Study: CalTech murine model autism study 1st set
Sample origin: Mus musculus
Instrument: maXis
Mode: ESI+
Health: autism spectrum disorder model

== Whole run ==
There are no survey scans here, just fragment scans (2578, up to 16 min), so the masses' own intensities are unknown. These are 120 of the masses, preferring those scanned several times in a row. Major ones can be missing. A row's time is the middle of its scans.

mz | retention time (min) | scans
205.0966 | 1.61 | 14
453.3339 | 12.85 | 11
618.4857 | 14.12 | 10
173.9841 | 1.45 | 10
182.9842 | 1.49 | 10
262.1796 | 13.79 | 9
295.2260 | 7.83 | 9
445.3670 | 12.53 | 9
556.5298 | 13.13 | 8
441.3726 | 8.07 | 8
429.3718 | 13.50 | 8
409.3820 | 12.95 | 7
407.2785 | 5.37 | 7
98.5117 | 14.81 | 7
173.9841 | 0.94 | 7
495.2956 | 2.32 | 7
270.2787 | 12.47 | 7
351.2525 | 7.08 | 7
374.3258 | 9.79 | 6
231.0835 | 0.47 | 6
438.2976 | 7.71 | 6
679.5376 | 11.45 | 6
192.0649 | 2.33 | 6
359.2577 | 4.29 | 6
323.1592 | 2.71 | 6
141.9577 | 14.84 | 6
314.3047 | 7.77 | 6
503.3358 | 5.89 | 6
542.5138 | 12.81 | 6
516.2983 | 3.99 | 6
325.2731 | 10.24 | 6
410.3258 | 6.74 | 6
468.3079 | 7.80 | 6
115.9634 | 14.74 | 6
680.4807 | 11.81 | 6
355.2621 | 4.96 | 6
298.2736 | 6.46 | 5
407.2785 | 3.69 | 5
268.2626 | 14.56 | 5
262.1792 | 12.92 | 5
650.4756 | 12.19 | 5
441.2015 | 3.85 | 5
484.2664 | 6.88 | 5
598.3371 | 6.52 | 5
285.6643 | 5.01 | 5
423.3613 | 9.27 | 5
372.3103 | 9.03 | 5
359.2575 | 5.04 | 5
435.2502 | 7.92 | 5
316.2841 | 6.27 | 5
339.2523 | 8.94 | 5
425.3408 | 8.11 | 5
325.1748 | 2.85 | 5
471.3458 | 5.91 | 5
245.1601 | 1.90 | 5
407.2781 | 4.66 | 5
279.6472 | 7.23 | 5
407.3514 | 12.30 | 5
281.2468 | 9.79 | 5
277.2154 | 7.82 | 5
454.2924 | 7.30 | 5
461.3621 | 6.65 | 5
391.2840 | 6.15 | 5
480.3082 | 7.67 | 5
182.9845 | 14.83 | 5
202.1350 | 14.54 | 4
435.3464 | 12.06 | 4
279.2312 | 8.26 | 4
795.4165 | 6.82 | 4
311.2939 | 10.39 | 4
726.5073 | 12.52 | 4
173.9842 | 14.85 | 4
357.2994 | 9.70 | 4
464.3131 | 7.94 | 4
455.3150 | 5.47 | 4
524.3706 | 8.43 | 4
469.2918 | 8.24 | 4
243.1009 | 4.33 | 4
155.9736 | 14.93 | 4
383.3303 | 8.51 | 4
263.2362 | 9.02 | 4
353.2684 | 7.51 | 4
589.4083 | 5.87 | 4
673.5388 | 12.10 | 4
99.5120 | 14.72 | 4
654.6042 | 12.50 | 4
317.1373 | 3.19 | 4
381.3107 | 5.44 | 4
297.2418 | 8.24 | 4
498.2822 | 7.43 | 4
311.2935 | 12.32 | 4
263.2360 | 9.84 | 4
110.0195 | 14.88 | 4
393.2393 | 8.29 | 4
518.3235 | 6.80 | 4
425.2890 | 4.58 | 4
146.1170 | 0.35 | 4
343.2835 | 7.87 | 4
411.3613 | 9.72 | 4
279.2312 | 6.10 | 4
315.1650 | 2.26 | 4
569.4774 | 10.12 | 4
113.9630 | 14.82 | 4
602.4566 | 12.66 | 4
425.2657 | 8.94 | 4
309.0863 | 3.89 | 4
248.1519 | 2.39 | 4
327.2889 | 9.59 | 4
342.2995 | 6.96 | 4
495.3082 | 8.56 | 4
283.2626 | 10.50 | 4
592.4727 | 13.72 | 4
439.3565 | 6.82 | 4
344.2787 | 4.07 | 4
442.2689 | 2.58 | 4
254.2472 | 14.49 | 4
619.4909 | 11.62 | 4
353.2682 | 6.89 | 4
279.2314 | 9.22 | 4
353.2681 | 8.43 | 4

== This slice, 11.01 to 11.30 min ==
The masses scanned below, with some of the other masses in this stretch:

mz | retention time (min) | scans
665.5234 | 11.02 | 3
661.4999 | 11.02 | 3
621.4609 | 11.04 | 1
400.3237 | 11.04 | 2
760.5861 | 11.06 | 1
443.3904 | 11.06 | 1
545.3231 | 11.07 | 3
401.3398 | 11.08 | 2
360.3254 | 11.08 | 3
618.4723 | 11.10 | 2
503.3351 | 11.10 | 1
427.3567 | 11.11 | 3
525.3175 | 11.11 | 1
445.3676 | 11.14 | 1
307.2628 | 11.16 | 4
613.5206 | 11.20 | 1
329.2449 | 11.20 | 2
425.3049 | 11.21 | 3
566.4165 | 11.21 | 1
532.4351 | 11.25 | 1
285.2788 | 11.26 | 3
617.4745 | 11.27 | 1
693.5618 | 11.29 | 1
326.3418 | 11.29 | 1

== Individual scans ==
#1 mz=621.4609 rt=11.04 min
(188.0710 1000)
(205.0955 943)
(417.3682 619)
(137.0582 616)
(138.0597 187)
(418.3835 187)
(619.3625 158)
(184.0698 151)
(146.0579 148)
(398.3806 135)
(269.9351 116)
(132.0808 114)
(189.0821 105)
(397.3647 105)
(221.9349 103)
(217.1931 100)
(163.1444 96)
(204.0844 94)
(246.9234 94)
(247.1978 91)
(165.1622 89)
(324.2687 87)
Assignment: Fragments with one fitting formula: 132.0808 C9H10N+.

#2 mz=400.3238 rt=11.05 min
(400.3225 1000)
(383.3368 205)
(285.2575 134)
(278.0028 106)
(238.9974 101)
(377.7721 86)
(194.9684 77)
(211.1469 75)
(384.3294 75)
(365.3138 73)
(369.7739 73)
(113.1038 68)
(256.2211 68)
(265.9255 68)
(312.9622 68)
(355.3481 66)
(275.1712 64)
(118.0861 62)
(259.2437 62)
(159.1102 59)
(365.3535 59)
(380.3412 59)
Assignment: Fragments with one fitting formula: 118.0861 C5H12NO2+.

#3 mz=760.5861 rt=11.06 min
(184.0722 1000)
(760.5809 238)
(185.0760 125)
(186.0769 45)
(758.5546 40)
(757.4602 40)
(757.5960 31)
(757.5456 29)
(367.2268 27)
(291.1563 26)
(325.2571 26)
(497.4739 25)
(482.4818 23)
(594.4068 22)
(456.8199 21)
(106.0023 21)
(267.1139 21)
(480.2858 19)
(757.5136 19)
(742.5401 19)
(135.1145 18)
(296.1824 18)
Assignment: Lipid: PC 34:1 (C42H82NO8P, [M+H]+). Only the total of carbons and double bonds is known.
Annotated peaks: 184.0722 C5H15NO4P+; 760.5809 C42H83NO8P+ precursor

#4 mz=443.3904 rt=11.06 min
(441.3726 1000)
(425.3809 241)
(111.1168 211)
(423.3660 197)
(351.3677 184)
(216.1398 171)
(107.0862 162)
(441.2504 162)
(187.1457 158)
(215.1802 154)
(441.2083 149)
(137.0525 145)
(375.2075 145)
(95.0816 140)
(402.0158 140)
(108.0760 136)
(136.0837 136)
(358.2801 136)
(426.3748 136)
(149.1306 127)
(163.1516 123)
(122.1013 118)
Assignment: Fragments with one fitting formula: 111.1168 C8H15+.

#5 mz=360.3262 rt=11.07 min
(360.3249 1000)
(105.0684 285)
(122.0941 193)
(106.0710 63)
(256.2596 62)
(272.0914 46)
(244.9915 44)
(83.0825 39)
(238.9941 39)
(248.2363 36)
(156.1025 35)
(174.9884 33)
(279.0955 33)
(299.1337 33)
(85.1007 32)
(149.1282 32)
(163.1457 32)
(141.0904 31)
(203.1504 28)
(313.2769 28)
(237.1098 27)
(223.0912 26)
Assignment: Tentative composition C24H42NO+.

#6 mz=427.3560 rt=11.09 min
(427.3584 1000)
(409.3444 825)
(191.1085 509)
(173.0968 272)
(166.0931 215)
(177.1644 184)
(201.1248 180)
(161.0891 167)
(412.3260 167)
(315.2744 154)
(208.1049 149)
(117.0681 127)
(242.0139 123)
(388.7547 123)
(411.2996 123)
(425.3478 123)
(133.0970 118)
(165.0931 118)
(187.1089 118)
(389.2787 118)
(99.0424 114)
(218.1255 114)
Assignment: Precursor loses H2O to 409.3444. Fragments with one fitting formula: 133.0970 C5H13N2O2+.

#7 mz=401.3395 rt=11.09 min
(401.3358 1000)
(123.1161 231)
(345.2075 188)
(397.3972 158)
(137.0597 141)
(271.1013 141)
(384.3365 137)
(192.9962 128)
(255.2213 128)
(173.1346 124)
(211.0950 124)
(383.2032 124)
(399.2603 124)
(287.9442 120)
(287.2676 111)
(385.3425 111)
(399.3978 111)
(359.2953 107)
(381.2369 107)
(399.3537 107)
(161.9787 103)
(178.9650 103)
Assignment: Fragments with one fitting formula: 137.0597 C8H9O2+, 123.1161 C9H15+.

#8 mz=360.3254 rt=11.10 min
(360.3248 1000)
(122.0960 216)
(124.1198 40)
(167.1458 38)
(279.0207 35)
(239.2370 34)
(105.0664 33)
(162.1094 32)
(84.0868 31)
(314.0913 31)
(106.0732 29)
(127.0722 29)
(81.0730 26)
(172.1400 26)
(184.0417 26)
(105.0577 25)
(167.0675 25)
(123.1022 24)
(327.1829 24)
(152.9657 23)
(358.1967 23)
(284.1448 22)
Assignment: Tentatively C16 0 N-Acyl 2-phenylethylamine, CCCCCCCCCCCCCCCC(=O)NCCc1ccccc1 or a related isomer (C24H41NO, [M+H]+).

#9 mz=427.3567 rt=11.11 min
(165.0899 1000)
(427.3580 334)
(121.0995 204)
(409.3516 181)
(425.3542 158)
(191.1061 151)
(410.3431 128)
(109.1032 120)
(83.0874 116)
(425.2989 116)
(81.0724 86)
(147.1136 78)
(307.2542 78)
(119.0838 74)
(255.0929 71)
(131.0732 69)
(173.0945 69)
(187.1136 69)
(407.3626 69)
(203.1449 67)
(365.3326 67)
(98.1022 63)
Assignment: Tentative composition C29H47O2+.
Annotated peaks: 165.0899 C10H13O2+; 173.0945 C12H13O+; 191.1061 C12H15O2+

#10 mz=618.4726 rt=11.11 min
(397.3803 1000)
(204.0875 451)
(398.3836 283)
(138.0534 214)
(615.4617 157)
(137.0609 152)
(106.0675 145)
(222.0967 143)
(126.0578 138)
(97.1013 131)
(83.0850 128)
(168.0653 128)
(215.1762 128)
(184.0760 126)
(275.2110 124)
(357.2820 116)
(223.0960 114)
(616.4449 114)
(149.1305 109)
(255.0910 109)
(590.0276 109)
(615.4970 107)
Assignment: Tentative composition C37H64NO6+.

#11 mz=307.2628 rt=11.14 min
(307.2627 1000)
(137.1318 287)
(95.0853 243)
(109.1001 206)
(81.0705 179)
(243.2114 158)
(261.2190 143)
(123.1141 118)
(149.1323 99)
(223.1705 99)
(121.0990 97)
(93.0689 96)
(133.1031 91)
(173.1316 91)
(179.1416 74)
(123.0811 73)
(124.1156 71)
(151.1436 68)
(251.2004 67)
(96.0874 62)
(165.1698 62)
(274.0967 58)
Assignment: Likely the lipid FA 18:3 ethyl ester (C20H34O2, [M+H]+).

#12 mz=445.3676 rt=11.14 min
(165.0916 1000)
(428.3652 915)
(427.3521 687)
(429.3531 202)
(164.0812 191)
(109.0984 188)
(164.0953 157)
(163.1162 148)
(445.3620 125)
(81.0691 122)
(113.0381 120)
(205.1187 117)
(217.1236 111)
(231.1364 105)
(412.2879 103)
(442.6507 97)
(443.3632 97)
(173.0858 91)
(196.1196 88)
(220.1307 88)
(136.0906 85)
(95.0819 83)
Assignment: The ion is C29H49O3+. A better scan would help confirm this.

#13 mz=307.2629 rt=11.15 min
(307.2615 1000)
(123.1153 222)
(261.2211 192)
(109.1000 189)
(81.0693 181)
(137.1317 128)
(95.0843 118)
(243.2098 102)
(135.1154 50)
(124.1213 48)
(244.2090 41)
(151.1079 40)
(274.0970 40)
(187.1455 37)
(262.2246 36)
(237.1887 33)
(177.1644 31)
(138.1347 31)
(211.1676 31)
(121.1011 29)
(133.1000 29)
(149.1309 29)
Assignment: Likely the lipid FA 18:3 ethyl ester (C20H34O2, [M+H]+).
Annotated peaks: 81.0693 C6H9+; 95.0843 C7H11+; 109.1000 C8H13+ (loss of C12H22O2); 121.1011 C9H13+ (loss of C11H22O2); 123.1153 C9H15+ (loss of C11H20O2); 133.1000 C10H13+ (loss of C10H22O2); 135.1154 C10H15+ (loss of C10H20O2); 137.1317 C10H17+ (loss of C10H18O2); 149.1309 C11H17+ (loss of C9H18O2); 211.1676 C13H23O2+ (loss of C7H12); 243.2098 C18H27+; 261.2211 C18H29O+ (loss of C2H6O); 307.2615 C20H35O2+ precursor

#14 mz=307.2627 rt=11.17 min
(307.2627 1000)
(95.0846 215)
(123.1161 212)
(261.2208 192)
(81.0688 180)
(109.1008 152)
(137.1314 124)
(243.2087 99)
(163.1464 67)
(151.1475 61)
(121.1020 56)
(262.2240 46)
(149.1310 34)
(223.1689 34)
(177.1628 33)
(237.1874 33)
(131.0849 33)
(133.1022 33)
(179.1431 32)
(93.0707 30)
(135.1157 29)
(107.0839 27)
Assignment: C20H35O2+; most likely C20H34O2 as [M+H]+. No structure assigned. Likely class: Fatty Acyls.
Annotated peaks: 81.0688 C6H9+; 95.0846 C7H11+; 109.1008 C8H13+ (loss of C12H22O2); 123.1161 C9H15+ (loss of C11H20O2); 131.0849 C10H11+; 135.1157 C10H15+ (loss of C10H20O2); 137.1314 C10H17+ (loss of C10H18O2); 149.1310 C11H17+ (loss of C9H18O2); 151.1475 C11H19+ (loss of C9H16O2); 163.1464 C12H19+ (loss of C8H16O2); 177.1628 C13H21+ (loss of C7H14O2); 179.1431 C12H19O+ (loss of C8H16O); 223.1689 C14H23O2+ (loss of C6H12); 243.2087 C18H27+; 261.2208 C18H29O+ (loss of C2H6O); 307.2627 C20H35O2+ precursor

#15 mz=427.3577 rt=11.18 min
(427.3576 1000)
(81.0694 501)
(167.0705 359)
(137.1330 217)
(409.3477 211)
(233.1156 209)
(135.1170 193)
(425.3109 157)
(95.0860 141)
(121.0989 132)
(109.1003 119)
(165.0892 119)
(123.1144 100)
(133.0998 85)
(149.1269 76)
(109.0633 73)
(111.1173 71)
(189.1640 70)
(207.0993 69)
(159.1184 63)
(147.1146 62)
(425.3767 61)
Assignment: Tentative composition C29H47O2+. A better scan would help confirm this.

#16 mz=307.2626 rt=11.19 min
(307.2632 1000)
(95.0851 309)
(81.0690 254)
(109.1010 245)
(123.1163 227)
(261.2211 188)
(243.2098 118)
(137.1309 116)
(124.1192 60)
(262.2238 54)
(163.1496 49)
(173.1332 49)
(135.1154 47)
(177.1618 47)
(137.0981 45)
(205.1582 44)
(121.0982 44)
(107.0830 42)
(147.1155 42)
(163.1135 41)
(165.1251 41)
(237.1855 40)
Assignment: The ion is C20H35O2+.
Annotated peaks: 81.0690 C6H9+; 95.0851 C7H11+; 109.1010 C8H13+ (loss of C12H22O2); 123.1163 C9H15+ (loss of C11H20O2); 135.1154 C10H15+ (loss of C10H20O2); 137.1309 C10H17+ (loss of C10H18O2); 147.1155 C11H15+ (loss of C9H20O2); 205.1582 C14H21O+ (loss of C6H14O); 243.2098 C18H27+; 261.2211 C18H29O+ (loss of C2H6O); 307.2632 C20H35O2+ precursor

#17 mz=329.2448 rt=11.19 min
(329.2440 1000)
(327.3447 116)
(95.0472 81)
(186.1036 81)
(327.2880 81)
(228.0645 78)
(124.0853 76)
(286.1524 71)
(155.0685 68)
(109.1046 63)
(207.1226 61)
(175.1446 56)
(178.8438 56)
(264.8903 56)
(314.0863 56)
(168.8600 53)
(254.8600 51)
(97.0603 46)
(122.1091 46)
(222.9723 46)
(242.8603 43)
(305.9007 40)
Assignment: Comes out with scan 11, and together they fit one molecule, C20H34O2, as [M+H]+ there and [M+Na]+ here. That would make the ion C20H34NaO2+.

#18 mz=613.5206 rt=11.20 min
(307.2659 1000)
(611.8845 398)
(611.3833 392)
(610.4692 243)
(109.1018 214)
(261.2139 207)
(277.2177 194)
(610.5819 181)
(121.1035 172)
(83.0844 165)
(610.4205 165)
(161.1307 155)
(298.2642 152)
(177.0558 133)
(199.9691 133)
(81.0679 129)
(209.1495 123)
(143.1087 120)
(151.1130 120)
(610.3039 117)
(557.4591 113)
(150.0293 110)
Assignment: Comes out with scan 11, and together they fit one molecule, C20H34O2, as [M+H]+ there and [2M+H]+ here. So this ion is probably C40H69O4+.

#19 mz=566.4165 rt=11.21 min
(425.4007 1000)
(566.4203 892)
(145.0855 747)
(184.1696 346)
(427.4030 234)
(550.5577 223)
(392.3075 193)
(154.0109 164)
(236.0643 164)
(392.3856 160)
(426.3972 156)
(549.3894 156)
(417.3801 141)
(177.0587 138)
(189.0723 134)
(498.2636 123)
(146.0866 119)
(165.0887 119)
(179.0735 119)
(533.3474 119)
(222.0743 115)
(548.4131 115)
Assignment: Precursor loses NH3 to 549.3894. Fragments with one fitting formula: 145.0855 C7H13O3+.

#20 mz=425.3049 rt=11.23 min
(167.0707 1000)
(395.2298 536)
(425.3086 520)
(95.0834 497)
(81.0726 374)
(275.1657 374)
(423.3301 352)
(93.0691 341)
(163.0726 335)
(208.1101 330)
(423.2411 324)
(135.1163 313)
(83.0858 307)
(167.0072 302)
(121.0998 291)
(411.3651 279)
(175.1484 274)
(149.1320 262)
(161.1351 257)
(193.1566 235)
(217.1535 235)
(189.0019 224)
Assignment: Fragments with one fitting formula: 149.1320 C11H17+, 135.1163 C10H15+, 93.0691 C7H9+, 83.0858 C6H11+.

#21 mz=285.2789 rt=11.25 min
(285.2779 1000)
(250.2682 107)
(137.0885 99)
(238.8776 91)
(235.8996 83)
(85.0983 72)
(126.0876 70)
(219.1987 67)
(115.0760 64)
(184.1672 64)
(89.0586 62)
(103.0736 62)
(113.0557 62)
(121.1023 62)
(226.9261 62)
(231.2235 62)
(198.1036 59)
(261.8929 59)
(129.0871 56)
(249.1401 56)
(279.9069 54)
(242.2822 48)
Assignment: Tentative composition C18H37O2+. A better scan would help confirm this.

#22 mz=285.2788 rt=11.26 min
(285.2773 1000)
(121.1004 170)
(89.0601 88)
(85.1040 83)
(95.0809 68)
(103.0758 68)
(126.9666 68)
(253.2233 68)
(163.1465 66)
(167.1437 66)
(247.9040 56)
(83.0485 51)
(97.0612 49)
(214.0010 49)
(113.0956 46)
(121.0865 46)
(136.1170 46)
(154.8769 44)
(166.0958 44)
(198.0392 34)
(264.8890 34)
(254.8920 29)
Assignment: Tentative composition C18H37O2+.

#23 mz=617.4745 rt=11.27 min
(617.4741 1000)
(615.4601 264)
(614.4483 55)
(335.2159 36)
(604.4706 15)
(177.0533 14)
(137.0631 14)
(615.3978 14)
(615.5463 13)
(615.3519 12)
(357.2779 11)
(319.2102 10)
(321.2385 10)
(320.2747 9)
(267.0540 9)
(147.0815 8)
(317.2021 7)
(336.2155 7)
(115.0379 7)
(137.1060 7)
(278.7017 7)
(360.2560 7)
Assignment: Tentative composition C36H66NaO6+. A better scan would help confirm this.

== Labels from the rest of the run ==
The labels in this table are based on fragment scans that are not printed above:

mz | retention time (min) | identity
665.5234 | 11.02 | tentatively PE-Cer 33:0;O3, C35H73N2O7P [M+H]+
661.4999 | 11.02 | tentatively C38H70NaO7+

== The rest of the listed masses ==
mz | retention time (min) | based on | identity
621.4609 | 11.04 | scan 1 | unlabelled
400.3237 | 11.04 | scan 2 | unlabelled
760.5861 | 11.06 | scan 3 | PC 34:1, C42H82NO8P [M+H]+
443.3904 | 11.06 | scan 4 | unlabelled
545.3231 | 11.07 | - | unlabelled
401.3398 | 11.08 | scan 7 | unlabelled
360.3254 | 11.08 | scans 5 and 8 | tentatively C16 0 N-Acyl 2-phenylethylamine or an isomer, C24H41NO [M+H]+
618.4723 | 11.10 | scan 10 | tentatively C37H64NO6+
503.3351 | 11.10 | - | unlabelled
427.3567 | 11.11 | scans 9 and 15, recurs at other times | tentatively C29H47O2+ (perhaps background, or a peak's tail)
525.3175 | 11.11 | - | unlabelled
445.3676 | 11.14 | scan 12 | probably C29H49O3+
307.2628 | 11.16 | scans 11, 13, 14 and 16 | likely FA 18:3 ethyl ester, C20H34O2 [M+H]+
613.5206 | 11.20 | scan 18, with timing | probably [2M+H]+ of the molecule that gives 307.2628 (likely FA 18:3 ethyl ester)
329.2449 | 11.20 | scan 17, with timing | probably [M+Na]+ of the molecule that gives 307.2628 (likely FA 18:3 ethyl ester)
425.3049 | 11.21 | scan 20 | unlabelled
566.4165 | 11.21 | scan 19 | unlabelled
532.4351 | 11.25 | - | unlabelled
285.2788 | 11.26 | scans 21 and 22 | tentatively C18H37O2+
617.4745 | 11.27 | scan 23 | tentatively C36H66NaO6+
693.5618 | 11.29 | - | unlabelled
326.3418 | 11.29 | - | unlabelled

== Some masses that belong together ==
- At 11.16 min, 3 masses probably come from one molecule, likely FA 18:3 ethyl ester (C20H34O2): 307.2628 [M+H]+, 329.2449 [M+Na]+ and 613.5206 [2M+H]+.